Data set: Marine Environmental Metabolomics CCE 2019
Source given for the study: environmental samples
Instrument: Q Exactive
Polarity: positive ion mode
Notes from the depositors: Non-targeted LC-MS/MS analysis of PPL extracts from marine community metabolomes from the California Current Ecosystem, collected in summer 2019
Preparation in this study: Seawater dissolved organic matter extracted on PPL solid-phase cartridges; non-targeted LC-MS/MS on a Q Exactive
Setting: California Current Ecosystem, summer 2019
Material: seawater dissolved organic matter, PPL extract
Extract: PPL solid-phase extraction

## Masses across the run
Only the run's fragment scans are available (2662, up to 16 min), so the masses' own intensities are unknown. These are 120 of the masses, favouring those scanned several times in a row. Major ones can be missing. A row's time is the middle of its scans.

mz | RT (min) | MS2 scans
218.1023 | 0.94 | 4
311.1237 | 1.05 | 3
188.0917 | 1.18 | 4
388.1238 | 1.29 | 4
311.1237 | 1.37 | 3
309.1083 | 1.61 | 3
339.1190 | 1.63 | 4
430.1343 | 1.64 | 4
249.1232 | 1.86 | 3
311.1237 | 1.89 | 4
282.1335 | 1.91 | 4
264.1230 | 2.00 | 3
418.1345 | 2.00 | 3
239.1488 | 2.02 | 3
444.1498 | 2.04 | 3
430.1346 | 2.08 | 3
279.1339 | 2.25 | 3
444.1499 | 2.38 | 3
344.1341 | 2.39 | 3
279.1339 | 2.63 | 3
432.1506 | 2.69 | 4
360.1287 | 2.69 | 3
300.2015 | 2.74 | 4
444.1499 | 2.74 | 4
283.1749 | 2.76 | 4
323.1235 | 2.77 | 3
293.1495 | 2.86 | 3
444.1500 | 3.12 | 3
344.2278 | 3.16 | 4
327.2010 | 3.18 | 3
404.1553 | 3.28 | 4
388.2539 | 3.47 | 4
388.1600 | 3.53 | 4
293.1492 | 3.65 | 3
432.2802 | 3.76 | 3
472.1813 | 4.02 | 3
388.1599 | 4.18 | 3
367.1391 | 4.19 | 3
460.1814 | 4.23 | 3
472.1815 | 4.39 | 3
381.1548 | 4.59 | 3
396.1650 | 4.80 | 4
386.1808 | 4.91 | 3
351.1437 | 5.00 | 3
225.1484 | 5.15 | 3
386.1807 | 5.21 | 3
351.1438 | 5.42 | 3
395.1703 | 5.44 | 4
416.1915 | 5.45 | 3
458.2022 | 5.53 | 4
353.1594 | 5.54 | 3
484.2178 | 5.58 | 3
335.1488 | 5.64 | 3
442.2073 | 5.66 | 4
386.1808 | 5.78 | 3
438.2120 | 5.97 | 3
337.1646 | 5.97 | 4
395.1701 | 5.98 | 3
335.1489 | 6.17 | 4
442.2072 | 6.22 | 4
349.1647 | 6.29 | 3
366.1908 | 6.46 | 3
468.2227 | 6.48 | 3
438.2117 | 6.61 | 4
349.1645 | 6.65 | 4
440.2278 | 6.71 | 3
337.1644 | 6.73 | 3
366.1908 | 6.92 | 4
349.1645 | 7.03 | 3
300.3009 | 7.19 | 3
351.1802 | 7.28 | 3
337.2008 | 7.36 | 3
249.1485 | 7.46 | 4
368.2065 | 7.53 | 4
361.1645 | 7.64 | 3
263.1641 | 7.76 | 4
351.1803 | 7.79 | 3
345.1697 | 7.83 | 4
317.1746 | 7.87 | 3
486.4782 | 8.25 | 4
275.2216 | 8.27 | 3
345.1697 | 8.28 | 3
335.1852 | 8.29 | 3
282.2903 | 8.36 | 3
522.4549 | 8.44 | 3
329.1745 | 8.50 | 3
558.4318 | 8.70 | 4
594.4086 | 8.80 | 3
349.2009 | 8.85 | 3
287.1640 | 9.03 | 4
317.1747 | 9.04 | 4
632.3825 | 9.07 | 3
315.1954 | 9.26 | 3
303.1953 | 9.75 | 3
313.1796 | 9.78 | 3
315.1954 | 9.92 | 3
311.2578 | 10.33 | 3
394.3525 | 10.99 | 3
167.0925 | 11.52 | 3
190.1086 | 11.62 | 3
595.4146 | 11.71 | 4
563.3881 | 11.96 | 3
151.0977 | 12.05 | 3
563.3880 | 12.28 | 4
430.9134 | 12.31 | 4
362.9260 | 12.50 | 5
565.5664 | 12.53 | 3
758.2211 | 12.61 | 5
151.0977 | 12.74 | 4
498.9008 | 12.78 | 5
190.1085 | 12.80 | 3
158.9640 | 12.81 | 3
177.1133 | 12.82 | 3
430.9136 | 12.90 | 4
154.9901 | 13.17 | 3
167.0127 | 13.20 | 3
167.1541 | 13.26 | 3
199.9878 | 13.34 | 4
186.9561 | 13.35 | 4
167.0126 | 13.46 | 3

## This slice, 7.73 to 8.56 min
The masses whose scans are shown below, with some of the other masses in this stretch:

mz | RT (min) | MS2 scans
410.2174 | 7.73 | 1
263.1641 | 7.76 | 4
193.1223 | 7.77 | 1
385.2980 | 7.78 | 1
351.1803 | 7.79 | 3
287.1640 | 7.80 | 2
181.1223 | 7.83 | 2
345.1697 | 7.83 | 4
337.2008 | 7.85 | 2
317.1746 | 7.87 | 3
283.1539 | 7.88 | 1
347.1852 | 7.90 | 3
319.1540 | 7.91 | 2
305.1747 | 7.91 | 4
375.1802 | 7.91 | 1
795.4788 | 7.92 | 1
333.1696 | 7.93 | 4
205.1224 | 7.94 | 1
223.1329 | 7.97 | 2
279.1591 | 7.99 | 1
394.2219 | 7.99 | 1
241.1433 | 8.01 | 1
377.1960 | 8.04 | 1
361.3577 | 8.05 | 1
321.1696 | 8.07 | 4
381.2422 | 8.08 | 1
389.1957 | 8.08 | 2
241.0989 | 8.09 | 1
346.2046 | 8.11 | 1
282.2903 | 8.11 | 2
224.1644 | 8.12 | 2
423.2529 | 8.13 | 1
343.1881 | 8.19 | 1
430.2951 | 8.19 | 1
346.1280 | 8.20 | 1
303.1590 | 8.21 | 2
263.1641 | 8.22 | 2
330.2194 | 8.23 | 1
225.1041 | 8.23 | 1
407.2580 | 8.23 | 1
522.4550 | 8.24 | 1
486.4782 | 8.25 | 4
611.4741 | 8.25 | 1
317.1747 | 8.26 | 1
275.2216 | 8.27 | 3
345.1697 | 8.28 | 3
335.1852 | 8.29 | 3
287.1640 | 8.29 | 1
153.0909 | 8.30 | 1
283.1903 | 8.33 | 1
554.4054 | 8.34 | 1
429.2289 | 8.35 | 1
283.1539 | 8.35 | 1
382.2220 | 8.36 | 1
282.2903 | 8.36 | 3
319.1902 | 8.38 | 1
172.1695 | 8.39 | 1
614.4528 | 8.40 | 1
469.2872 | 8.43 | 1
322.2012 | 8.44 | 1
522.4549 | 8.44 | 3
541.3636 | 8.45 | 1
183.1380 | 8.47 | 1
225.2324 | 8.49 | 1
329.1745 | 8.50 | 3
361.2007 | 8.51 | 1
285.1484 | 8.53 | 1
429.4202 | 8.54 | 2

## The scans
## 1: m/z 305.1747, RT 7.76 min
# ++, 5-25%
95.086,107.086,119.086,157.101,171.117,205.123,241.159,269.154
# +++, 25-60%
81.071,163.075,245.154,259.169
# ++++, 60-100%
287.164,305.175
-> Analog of parthenolide (C=C1C(=O)OC2C1CCC(C)=CCCC1(C)OC21); mass difference +56.0262, +C3H4O. Formula C18H24O4, [M+H]+. The link is tentative.
Peak formulas, by exact mass: 305.175 = C18H25O4+ precursor; 287.164 = C18H23O3+ (H2O lost); 269.154 = C18H21O2+ (2 H2O lost); 259.169 = C17H23O2+ (CH2O2 lost); 245.154 = C16H21O2+ (C2H4O2 lost); 241.159 = C17H21O+ (CH2O2 + H2O lost); 171.117 = C13H15+; 157.101 = C12H13+; 119.086 = C9H11+; 107.086 = C8H11+; 95.086 = C7H11+; 81.071 = C6H9+

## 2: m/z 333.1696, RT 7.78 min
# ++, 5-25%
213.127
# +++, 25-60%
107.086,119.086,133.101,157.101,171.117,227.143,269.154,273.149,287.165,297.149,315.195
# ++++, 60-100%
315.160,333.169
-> Ion formula C19H25O5+; adduct and structure open. Confidence 1.00.
Peak formulas, by exact mass: 333.169 = C19H25O5+ precursor; 315.160 = C19H23O4+ (H2O lost); 297.149 = C19H21O3+ (2 H2O lost); 287.165 = C18H23O3+ (CH2O2 lost); 273.149 = C17H21O3+ (C2H4O2 lost); 269.154 = C18H21O2+ (CH2O2 + H2O lost); 227.143 = C16H19O+; 213.127 = C15H17O+; 171.117 = C13H15+; 157.101 = C12H13+; 119.086 = C9H11+; 107.086 = C8H11+

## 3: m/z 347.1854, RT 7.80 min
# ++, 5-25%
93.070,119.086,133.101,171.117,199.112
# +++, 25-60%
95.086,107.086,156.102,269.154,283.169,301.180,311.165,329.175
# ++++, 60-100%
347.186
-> Ion formula C20H27O5+; adduct and structure open. Confidence 1.00.
Peak formulas, by exact mass: 347.186 = C20H27O5+ precursor; 329.175 = C20H25O4+ (H2O lost); 311.165 = C20H23O3+ (2 H2O lost); 301.180 = C19H25O3+ (CH2O2 lost); 283.169 = C19H23O2+ (CH2O2 + H2O lost); 269.154 = C18H21O2+ (C2H6O3 lost); 199.112 = C14H15O+; 171.117 = C13H15+; 119.086 = C9H11+; 107.086 = C8H11+; 95.086 = C7H11+; 93.070 = C7H9+

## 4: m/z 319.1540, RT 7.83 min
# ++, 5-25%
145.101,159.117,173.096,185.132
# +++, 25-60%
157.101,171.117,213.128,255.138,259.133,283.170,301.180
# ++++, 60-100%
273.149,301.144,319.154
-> Ion formula C18H23O5+; adduct and structure open. Confidence 1.00.
Peak formulas, by exact mass: 319.154 = C18H23O5+ precursor; 301.144 = C18H21O4+ (H2O lost); 273.149 = C17H21O3+ (CH2O2 lost); 259.133 = C16H19O3+ (C2H4O2 lost); 213.128 = C15H17O+; 185.132 = C14H17+; 173.096 = C12H13O+; 171.117 = C13H15+; 159.117 = C12H15+; 157.101 = C12H13+

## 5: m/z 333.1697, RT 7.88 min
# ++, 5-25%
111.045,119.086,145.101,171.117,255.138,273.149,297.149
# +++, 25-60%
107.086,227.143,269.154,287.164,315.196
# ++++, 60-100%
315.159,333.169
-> Ion formula C19H25O5+; adduct and structure open. Confidence 1.00.
Peak formulas, by exact mass: 333.169 = C19H25O5+ precursor; 315.159 = C19H23O4+ (H2O lost); 297.149 = C19H21O3+ (2 H2O lost); 287.164 = C18H23O3+ (CH2O2 lost); 273.149 = C17H21O3+ (C2H4O2 lost); 269.154 = C18H21O2+ (CH2O2 + H2O lost); 255.138 = C17H19O2+ (C2H6O3 lost); 227.143 = C16H19O+; 171.117 = C13H15+; 119.086 = C9H11+; 111.045 = C6H7O2+; 107.086 = C8H11+

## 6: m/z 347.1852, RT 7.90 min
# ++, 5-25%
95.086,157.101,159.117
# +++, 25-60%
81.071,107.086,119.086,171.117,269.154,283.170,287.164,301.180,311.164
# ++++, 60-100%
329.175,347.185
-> Ion formula C20H27O5+; adduct and structure open. Confidence 1.00.
Peak formulas, by exact mass: 347.185 = C20H27O5+ precursor; 329.175 = C20H25O4+ (H2O lost); 311.164 = C20H23O3+ (2 H2O lost); 301.180 = C19H25O3+ (CH2O2 lost); 287.164 = C18H23O3+ (C2H4O2 lost); 283.170 = C19H23O2+ (CH2O2 + H2O lost); 269.154 = C18H21O2+ (C2H6O3 lost); 171.117 = C13H15+; 159.117 = C12H15+; 157.101 = C12H13+; 119.086 = C9H11+; 107.086 = C8H11+; 95.086 = C7H11+; 81.071 = C6H9+

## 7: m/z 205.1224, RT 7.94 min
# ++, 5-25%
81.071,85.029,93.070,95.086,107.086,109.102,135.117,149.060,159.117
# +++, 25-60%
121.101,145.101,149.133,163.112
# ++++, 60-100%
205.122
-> Ion formula C13H17O2+; adduct and structure open. Confidence 0.99.
Peak formulas, by exact mass: 205.122 = C13H17O2+ precursor; 163.112 = C11H15O+ (C2H2O lost); 159.117 = C12H15+ (CH2O2 lost); 149.133 = C11H17+ (C2O2 lost); 149.060 = C9H9O2+ (C4H8 lost); 135.117 = C10H15+ (C3H2O2 lost); 109.102 = C8H13+ (C5H4O2 lost); 107.086 = C8H11+ (C5H6O2 lost); 95.086 = C7H11+; 93.070 = C7H9+; 85.029 = C4H5O2+; 81.071 = C6H9+

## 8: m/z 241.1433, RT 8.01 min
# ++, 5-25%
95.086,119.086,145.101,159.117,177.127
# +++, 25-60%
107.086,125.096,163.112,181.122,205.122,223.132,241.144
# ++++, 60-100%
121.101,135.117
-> Likely formula C13H20O4 ([M+H]+, ion C13H21O4+). Confidence 0.96.
Peak formulas, by exact mass: 241.144 = C13H21O4+ precursor; 205.122 = C13H17O2+ (2 H2O lost); 181.122 = C11H17O2+ (C2H4O2 lost); 177.127 = C12H17O+ (CH2O2 + H2O lost); 163.112 = C11H15O+ (C2H6O3 lost); 159.117 = C12H15+; 135.117 = C10H15+; 125.096 = C8H13O+; 119.086 = C9H11+; 107.086 = C8H11+; 95.086 = C7H11+

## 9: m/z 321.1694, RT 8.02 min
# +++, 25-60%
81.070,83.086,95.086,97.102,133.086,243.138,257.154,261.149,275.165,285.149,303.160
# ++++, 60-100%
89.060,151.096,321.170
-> Likely formula C18H24O5 ([M+H]+, ion C18H25O5+). Confidence 0.93.
Peak formulas, by exact mass: 321.170 = C18H25O5+ precursor; 303.160 = C18H23O4+ (H2O lost); 285.149 = C18H21O3+ (2 H2O lost); 275.165 = C17H23O3+ (CH2O2 lost); 261.149 = C16H21O3+ (C2H4O2 lost); 257.154 = C17H21O2+ (CH2O2 + H2O lost); 243.138 = C16H19O2+ (C2H6O3 lost); 151.096 = C6H15O4+; 97.102 = C7H13+; 95.086 = C7H11+; 83.086 = C6H11+; 81.070 = C6H9+

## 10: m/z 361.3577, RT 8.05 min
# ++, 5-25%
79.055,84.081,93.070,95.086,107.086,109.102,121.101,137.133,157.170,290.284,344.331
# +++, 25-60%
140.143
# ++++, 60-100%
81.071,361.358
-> Likely formula C24H44N2 ([M+H]+, ion C24H45N2+). Confidence 0.96.
Candidates for C24H44N2 [M+H]+, with the chance of each: CC(C)=CCCC(C)=CCCC(C)=CCN(CC=C(C)C)CCCCN (in silico), p=0.21; other, p=0.79
Peak formulas, by exact mass: 361.358 = C24H45N2+ precursor; 290.284 = C20H36N+ (C4H9N lost); 157.170 = C9H21N2+; 140.143 = C9H18N+; 137.133 = C10H17+; 109.102 = C8H13+; 107.086 = C8H11+; 95.086 = C7H11+; 93.070 = C7H9+; 84.081 = C5H10N+; 81.071 = C6H9+; 79.055 = C6H7+

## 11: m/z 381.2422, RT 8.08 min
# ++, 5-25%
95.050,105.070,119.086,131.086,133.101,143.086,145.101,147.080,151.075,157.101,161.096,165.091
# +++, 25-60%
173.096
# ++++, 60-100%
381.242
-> Ion formula C25H33O3+; adduct and structure open. Confidence 0.96.
Peak formulas, by exact mass: 381.242 = C25H33O3+ precursor; 173.096 = C12H13O+; 165.091 = C10H13O2+; 161.096 = C11H13O+; 157.101 = C12H13+; 151.075 = C9H11O2+; 147.080 = C10H11O+; 143.086 = C11H11+; 131.086 = C10H11+; 119.086 = C9H11+; 105.070 = C8H9+; 95.050 = C6H7O+

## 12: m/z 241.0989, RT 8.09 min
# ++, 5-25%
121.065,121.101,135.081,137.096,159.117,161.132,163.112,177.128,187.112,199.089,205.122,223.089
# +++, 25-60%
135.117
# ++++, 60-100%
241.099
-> Ion formula C13H18ClO2+; adduct and structure open. Confidence 0.99.
Peak formulas, by exact mass: 241.099 = C13H18ClO2+ precursor; 223.089 = C13H16ClO+ (H2O lost); 205.122 = C13H17O2+ (HCl lost); 199.089 = C11H16ClO+ (C2H2O lost); 187.112 = C13H15O+; 177.128 = C12H17O+ (CHClO lost); 163.112 = C11H15O+ (C2H3ClO lost); 161.132 = C12H17+ (CHClO2 lost); 159.117 = C12H15+ (CH3ClO2 lost); 137.096 = C9H13O+; 135.117 = C10H15+; 135.081 = C9H11O+; 121.065 = C8H9O+

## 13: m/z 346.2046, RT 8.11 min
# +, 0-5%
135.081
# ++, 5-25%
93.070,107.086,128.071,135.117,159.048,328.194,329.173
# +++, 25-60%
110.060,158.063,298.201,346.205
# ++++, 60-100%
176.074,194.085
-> Tentative composition C17H32NO4S+. Confidence 0.87.
Peak formulas, by exact mass: 346.205 = C17H32NO4S+ precursor; 328.194 = C17H30NO3S+ (H2O lost); 298.201 = C16H28NO4+ (CH4S lost); 194.085 = C7H16NO3S+; 176.074 = C7H14NO2S+; 159.048 = C7H11O2S+; 158.063 = C7H12NOS+; 135.117 = C10H15+; 135.081 = C9H11O+; 128.071 = C6H10NO2+; 110.060 = C6H8NO+; 107.086 = C8H11+; 93.070 = C7H9+

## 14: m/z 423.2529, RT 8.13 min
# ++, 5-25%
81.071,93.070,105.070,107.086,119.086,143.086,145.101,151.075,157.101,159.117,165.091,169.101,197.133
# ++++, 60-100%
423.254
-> Ion formula C27H35O4+; adduct and structure open. Confidence 0.97.
Peak formulas, by exact mass: 423.254 = C27H35O4+ precursor; 197.133 = C15H17+; 169.101 = C13H13+; 165.091 = C10H13O2+; 159.117 = C12H15+; 157.101 = C12H13+; 151.075 = C9H11O2+; 143.086 = C11H11+; 119.086 = C9H11+; 107.086 = C8H11+; 105.070 = C8H9+; 93.070 = C7H9+; 81.071 = C6H9+

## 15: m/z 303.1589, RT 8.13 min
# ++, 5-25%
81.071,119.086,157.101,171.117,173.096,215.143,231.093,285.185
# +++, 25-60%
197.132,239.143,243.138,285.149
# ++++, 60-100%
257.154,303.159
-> Ion formula C18H23O4+; adduct and structure open. Confidence 1.00.
Peak formulas, by exact mass: 303.159 = C18H23O4+ precursor; 285.149 = C18H21O3+ (H2O lost); 257.154 = C17H21O2+ (CH2O2 lost); 215.143 = C15H19O+ (C3H4O3 lost); 197.132 = C15H17+; 173.096 = C12H13O+; 171.117 = C13H15+; 157.101 = C12H13+; 119.086 = C9H11+; 81.071 = C6H9+

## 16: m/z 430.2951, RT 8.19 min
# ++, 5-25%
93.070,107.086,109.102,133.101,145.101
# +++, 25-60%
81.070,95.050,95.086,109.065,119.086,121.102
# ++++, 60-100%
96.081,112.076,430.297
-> Ion formula C26H40NO4+; adduct and structure open. Confidence 1.00.
Peak formulas, by exact mass: 430.297 = C26H40NO4+ precursor; 119.086 = C9H11+; 112.076 = C6H10NO+; 109.102 = C8H13+; 109.065 = C7H9O+; 107.086 = C8H11+; 96.081 = C6H10N+; 95.086 = C7H11+; 95.050 = C6H7O+; 93.070 = C7H9+; 81.070 = C6H9+

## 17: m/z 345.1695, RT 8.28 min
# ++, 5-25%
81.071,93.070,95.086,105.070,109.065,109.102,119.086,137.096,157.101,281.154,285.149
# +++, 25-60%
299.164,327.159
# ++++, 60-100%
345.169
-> Ion formula C20H25O5+; adduct and structure open. Confidence 1.00.
Peak formulas, by exact mass: 345.169 = C20H25O5+ precursor; 327.159 = C20H23O4+ (H2O lost); 299.164 = C19H23O3+ (CH2O2 lost); 285.149 = C18H21O3+ (C2H4O2 lost); 281.154 = C19H21O2+ (CH2O2 + H2O lost); 157.101 = C12H13+; 137.096 = C9H13O+; 119.086 = C9H11+; 109.102 = C8H13+; 109.065 = C7H9O+; 105.070 = C8H9+; 95.086 = C7H11+; 93.070 = C7H9+; 81.071 = C6H9+

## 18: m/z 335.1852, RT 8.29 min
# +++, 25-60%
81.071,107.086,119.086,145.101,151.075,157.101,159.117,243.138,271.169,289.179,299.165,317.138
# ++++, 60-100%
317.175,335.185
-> Ion formula C19H27O5+; adduct and structure open. Confidence 1.00.
Peak formulas, by exact mass: 335.185 = C19H27O5+ precursor; 317.175 = C19H25O4+ (H2O lost); 299.165 = C19H23O3+ (2 H2O lost); 271.169 = C18H23O2+ (CH2O2 + H2O lost); 243.138 = C16H19O2+ (C3H8O3 lost); 159.117 = C12H15+; 157.101 = C12H13+; 151.075 = C9H11O2+; 119.086 = C9H11+; 107.086 = C8H11+; 81.071 = C6H9+

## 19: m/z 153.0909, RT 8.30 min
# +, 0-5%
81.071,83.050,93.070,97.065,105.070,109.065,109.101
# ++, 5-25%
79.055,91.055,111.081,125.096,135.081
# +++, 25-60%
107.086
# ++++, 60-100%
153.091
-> Ion formula C9H13O2+; adduct and structure open. Confidence 1.00.
Peak formulas, by exact mass: 153.091 = C9H13O2+ precursor; 135.081 = C9H11O+ (H2O lost); 125.096 = C8H13O+ (CO lost); 111.081 = C7H11O+ (C2H2O lost); 109.101 = C8H13+ (CO2 lost); 109.065 = C7H9O+ (C2H4O lost); 107.086 = C8H11+ (CH2O2 lost); 105.070 = C8H9+ (CH4O2 lost); 97.065 = C6H9O+ (C3H4O lost); 93.070 = C7H9+ (C2H4O2 lost); 91.055 = C7H7+ (C2H6O2 lost); 83.050 = C5H7O+ (C4H6O lost); 81.071 = C6H9+ (C3H4O2 lost); 79.055 = C6H7+ (C3H6O2 lost)

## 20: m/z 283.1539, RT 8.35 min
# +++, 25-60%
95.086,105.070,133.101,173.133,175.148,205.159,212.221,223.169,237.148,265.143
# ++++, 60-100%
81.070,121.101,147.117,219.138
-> Likely formula C15H22O5 ([M+H]+, ion C15H23O5+). Confidence 0.90.
Peak formulas, by exact mass: 219.138 = C14H19O2+ (CH2O2 + H2O lost); 205.159 = C14H21O+ (CH2O4 lost); 175.148 = C13H19+; 173.133 = C13H17+; 147.117 = C11H15+; 105.070 = C8H9+; 95.086 = C7H11+; 81.070 = C6H9+

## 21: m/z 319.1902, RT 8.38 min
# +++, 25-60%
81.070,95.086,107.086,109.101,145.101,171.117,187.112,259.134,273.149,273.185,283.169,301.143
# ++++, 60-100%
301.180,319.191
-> Ion formula C19H27O4+; adduct and structure open. Confidence 1.00.
Peak formulas, by exact mass: 319.191 = C19H27O4+ precursor; 301.180 = C19H25O3+ (H2O lost); 283.169 = C19H23O2+ (2 H2O lost); 273.185 = C18H25O2+ (CH2O2 lost); 273.149 = C17H21O3+ (C2H6O lost); 259.134 = C16H19O3+ (C3H8O lost); 187.112 = C13H15O+; 171.117 = C13H15+; 109.101 = C8H13+; 107.086 = C8H11+; 95.086 = C7H11+; 81.070 = C6H9+

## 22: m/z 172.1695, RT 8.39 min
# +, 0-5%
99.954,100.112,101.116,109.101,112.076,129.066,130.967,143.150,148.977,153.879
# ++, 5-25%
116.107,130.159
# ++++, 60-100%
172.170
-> Likely formula C10H21NO ([M+H]+, ion C10H22NO+). Confidence 0.96. Class: Carboxylic acids and derivatives.
Candidates for C10H21NO [M+H]+, with the chance of each: N,N-Dibutylacetamide, CCCCN(CCCC)C(C)=O, p=0.17; other, p=0.83
Peak formulas, by exact mass: 172.170 = C10H22NO+ precursor; 130.159 = C8H20N+ (C2H2O lost); 116.107 = C6H14NO+ (C4H8 lost); 109.101 = C8H13+; 100.112 = C6H14N+ (C4H8O lost)

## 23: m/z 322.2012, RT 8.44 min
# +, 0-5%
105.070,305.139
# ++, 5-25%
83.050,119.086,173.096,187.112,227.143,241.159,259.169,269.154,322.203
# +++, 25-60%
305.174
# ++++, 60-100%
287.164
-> Likely formula C18H24O4 ([M+NH4]+, ion C18H28NO4+). Confidence 0.98.
Candidates for C18H24O4 [M+NH4]+, with the chance of each: CC1=CC(=O)C(C)(CCC(=O)O)C2C3CC4CC12CC4(C)O3, p=0.14; CC(C=CC1(O)C(C)=C(C2CC2)C(=O)CC1(C)C)=CC(=O)O, p=0.13; C=CCC1=C(C)C(O)(C=CC(C)=CC(=O)O)C(C)(C)CC1=O, p=0.06; CC12CCC34CC3(CC(=O)O)C(=O)CCC4C1(C)CCC2=O, p=0.06; other, p=0.61
Peak formulas, by exact mass: 322.203 = C18H28NO4+ precursor; 287.164 = C18H23O3+ (H2O + NH3 lost); 269.154 = C18H21O2+ (2 H2O + NH3 lost); 241.159 = C17H21O+; 227.143 = C16H19O+; 187.112 = C13H15O+; 173.096 = C12H13O+; 119.086 = C9H11+; 105.070 = C8H9+; 83.050 = C5H7O+

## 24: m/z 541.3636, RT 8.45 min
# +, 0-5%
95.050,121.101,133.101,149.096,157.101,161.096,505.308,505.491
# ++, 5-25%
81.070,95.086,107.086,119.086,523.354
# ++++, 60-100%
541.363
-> Tentative composition C32H49N2O5+. Confidence 0.60.
Peak formulas, by exact mass: 541.363 = C32H49N2O5+ precursor; 523.354 = C32H47N2O4+ (H2O lost); 161.096 = C11H13O+; 157.101 = C12H13+; 149.096 = C10H13O+; 119.086 = C9H11+; 107.086 = C8H11+; 95.086 = C7H11+; 95.050 = C6H7O+; 81.070 = C6H9+

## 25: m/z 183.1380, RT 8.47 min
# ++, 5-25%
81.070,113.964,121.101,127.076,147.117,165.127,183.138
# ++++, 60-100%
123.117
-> Ion formula C11H19O2+; adduct and structure open. Confidence 1.00.
Peak formulas, by exact mass: 183.138 = C11H19O2+ precursor; 165.127 = C11H17O+ (H2O lost); 147.117 = C11H15+ (2 H2O lost); 127.076 = C7H11O2+ (C4H8 lost); 123.117 = C9H15+ (C2H4O2 lost); 81.070 = C6H9+

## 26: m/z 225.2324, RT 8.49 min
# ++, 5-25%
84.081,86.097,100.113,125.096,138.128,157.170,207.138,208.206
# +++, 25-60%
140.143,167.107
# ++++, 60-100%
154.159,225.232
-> Likely formula C14H28N2 ([M+H]+, ion C14H29N2+). Confidence 0.91.
Peak formulas, by exact mass: 225.232 = C14H29N2+ precursor; 208.206 = C14H26N+ (NH3 lost); 157.170 = C9H21N2+ (C5H8 lost); 154.159 = C10H20N+ (C4H9N lost); 140.143 = C9H18N+ (C5H11N lost); 138.128 = C9H16N+ (C5H13N lost); 100.113 = C6H14N+; 86.097 = C5H12N+; 84.081 = C5H10N+

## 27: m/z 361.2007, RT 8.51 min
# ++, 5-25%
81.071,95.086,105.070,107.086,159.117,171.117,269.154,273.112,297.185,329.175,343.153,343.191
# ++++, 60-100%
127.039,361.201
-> Likely formula C21H28O5 ([M+H]+, ion C21H29O5+). Confidence 0.75.
Peak formulas, by exact mass: 361.201 = C21H29O5+ precursor; 343.191 = C21H27O4+ (H2O lost); 329.175 = C20H25O4+ (CH4O lost); 297.185 = C20H25O2+ (CH2O2 + H2O lost); 273.112 = C16H17O4+ (C5H12O lost); 269.154 = C18H21O2+ (C3H8O3 lost); 171.117 = C13H15+; 159.117 = C12H15+; 127.039 = C6H7O3+; 107.086 = C8H11+; 105.070 = C8H9+; 95.086 = C7H11+; 81.071 = C6H9+

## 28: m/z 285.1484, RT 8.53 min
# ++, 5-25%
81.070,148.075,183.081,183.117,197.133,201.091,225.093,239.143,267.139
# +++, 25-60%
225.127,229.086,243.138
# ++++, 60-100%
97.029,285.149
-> Ion formula C18H21O3+; adduct and structure open. Confidence 1.00.
Peak formulas, by exact mass: 285.149 = C18H21O3+ precursor; 267.139 = C18H19O2+ (H2O lost); 243.138 = C16H19O2+ (C2H2O lost); 239.143 = C17H19O+ (CH2O2 lost); 229.086 = C14H13O3+ (C4H8 lost); 225.127 = C16H17O+ (C2H4O2 lost); 201.091 = C13H13O2+ (C5H8O lost); 197.133 = C15H17+ (C3H4O3 lost); 183.117 = C14H15+; 183.081 = C13H11O+; 97.029 = C5H5O2+; 81.070 = C6H9+

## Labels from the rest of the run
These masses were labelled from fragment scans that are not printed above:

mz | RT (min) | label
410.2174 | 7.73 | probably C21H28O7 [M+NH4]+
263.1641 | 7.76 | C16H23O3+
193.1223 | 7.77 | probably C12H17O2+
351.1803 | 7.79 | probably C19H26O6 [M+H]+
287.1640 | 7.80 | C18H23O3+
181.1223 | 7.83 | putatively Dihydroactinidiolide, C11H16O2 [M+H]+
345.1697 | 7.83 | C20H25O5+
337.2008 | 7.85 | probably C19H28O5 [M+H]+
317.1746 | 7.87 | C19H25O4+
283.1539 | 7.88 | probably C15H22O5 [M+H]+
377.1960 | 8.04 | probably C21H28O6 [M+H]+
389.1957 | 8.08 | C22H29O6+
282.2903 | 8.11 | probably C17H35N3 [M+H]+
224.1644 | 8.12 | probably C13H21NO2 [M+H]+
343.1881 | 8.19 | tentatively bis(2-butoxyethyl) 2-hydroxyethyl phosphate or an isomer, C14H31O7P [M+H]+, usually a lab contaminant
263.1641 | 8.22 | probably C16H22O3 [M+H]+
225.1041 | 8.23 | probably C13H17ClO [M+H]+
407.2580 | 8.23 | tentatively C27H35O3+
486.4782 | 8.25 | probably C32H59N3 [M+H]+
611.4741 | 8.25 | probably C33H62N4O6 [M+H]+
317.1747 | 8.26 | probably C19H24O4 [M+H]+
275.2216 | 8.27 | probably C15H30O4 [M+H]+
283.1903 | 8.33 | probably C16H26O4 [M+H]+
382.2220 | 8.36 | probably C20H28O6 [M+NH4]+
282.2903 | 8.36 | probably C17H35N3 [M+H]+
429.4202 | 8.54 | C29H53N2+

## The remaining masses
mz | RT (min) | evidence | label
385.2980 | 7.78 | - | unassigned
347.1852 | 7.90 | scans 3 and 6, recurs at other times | C20H27O5+ (perhaps background, or a peak's tail)
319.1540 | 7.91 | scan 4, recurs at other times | C18H23O5+ (perhaps background, or a peak's tail)
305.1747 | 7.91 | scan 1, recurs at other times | probably C18H24O4 [M+H]+ (perhaps background, or a peak's tail)
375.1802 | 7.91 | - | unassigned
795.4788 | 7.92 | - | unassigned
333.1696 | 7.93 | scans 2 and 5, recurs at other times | C19H25O5+ (perhaps background, or a peak's tail)
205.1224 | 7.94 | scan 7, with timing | probably [M+H-2H2O]+ of the molecule that gives 241.1433 (C13H20O4)
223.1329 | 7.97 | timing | probably [M+H-H2O]+ of the molecule that gives 241.1433 (C13H20O4)
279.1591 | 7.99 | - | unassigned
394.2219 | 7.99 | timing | probably [M+NH4]+ of the molecule that gives 377.1960 (C21H28O6)
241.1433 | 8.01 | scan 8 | probably C13H20O4 [M+H]+
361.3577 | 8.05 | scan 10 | probably C24H44N2 [M+H]+
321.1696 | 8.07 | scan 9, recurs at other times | probably C18H24O5 [M+H]+ (perhaps background, or a peak's tail)
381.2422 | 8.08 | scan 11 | C25H33O3+
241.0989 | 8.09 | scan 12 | C13H18ClO2+
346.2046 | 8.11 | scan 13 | tentatively C17H32NO4S+
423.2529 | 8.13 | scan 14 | C27H35O4+
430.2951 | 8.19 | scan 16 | C26H40NO4+
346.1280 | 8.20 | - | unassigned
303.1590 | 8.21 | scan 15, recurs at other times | C18H23O4+ (perhaps background, or a peak's tail)
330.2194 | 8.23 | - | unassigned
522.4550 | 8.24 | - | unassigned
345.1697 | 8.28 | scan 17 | C20H25O5+
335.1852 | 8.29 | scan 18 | C19H27O5+
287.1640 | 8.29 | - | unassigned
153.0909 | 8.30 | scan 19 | C9H13O2+
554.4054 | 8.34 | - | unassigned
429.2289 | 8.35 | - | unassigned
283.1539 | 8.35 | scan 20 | probably C15H22O5 [M+H]+
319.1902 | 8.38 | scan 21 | C19H27O4+
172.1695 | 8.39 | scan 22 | probably C10H21NO [M+H]+
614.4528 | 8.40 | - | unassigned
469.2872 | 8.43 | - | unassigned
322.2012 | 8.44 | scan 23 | probably C18H24O4 [M+NH4]+
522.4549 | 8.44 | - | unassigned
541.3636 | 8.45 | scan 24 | tentatively C32H49N2O5+
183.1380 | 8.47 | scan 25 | C11H19O2+
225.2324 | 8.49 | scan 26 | probably C14H28N2 [M+H]+
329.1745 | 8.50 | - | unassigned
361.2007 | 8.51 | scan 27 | probably C21H28O5 [M+H]+
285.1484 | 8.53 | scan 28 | C18H21O3+

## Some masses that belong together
- At 8.01 min, 3 masses probably come from one molecule, C13H20O4: 241.1433 [M+H]+, 223.1329 [M+H-H2O]+ and 205.1224 [M+H-2H2O]+.
- At 8.04 min, 2 masses probably come from one molecule, C21H28O6: 377.1960 [M+H]+ and 394.2219 [M+NH4]+.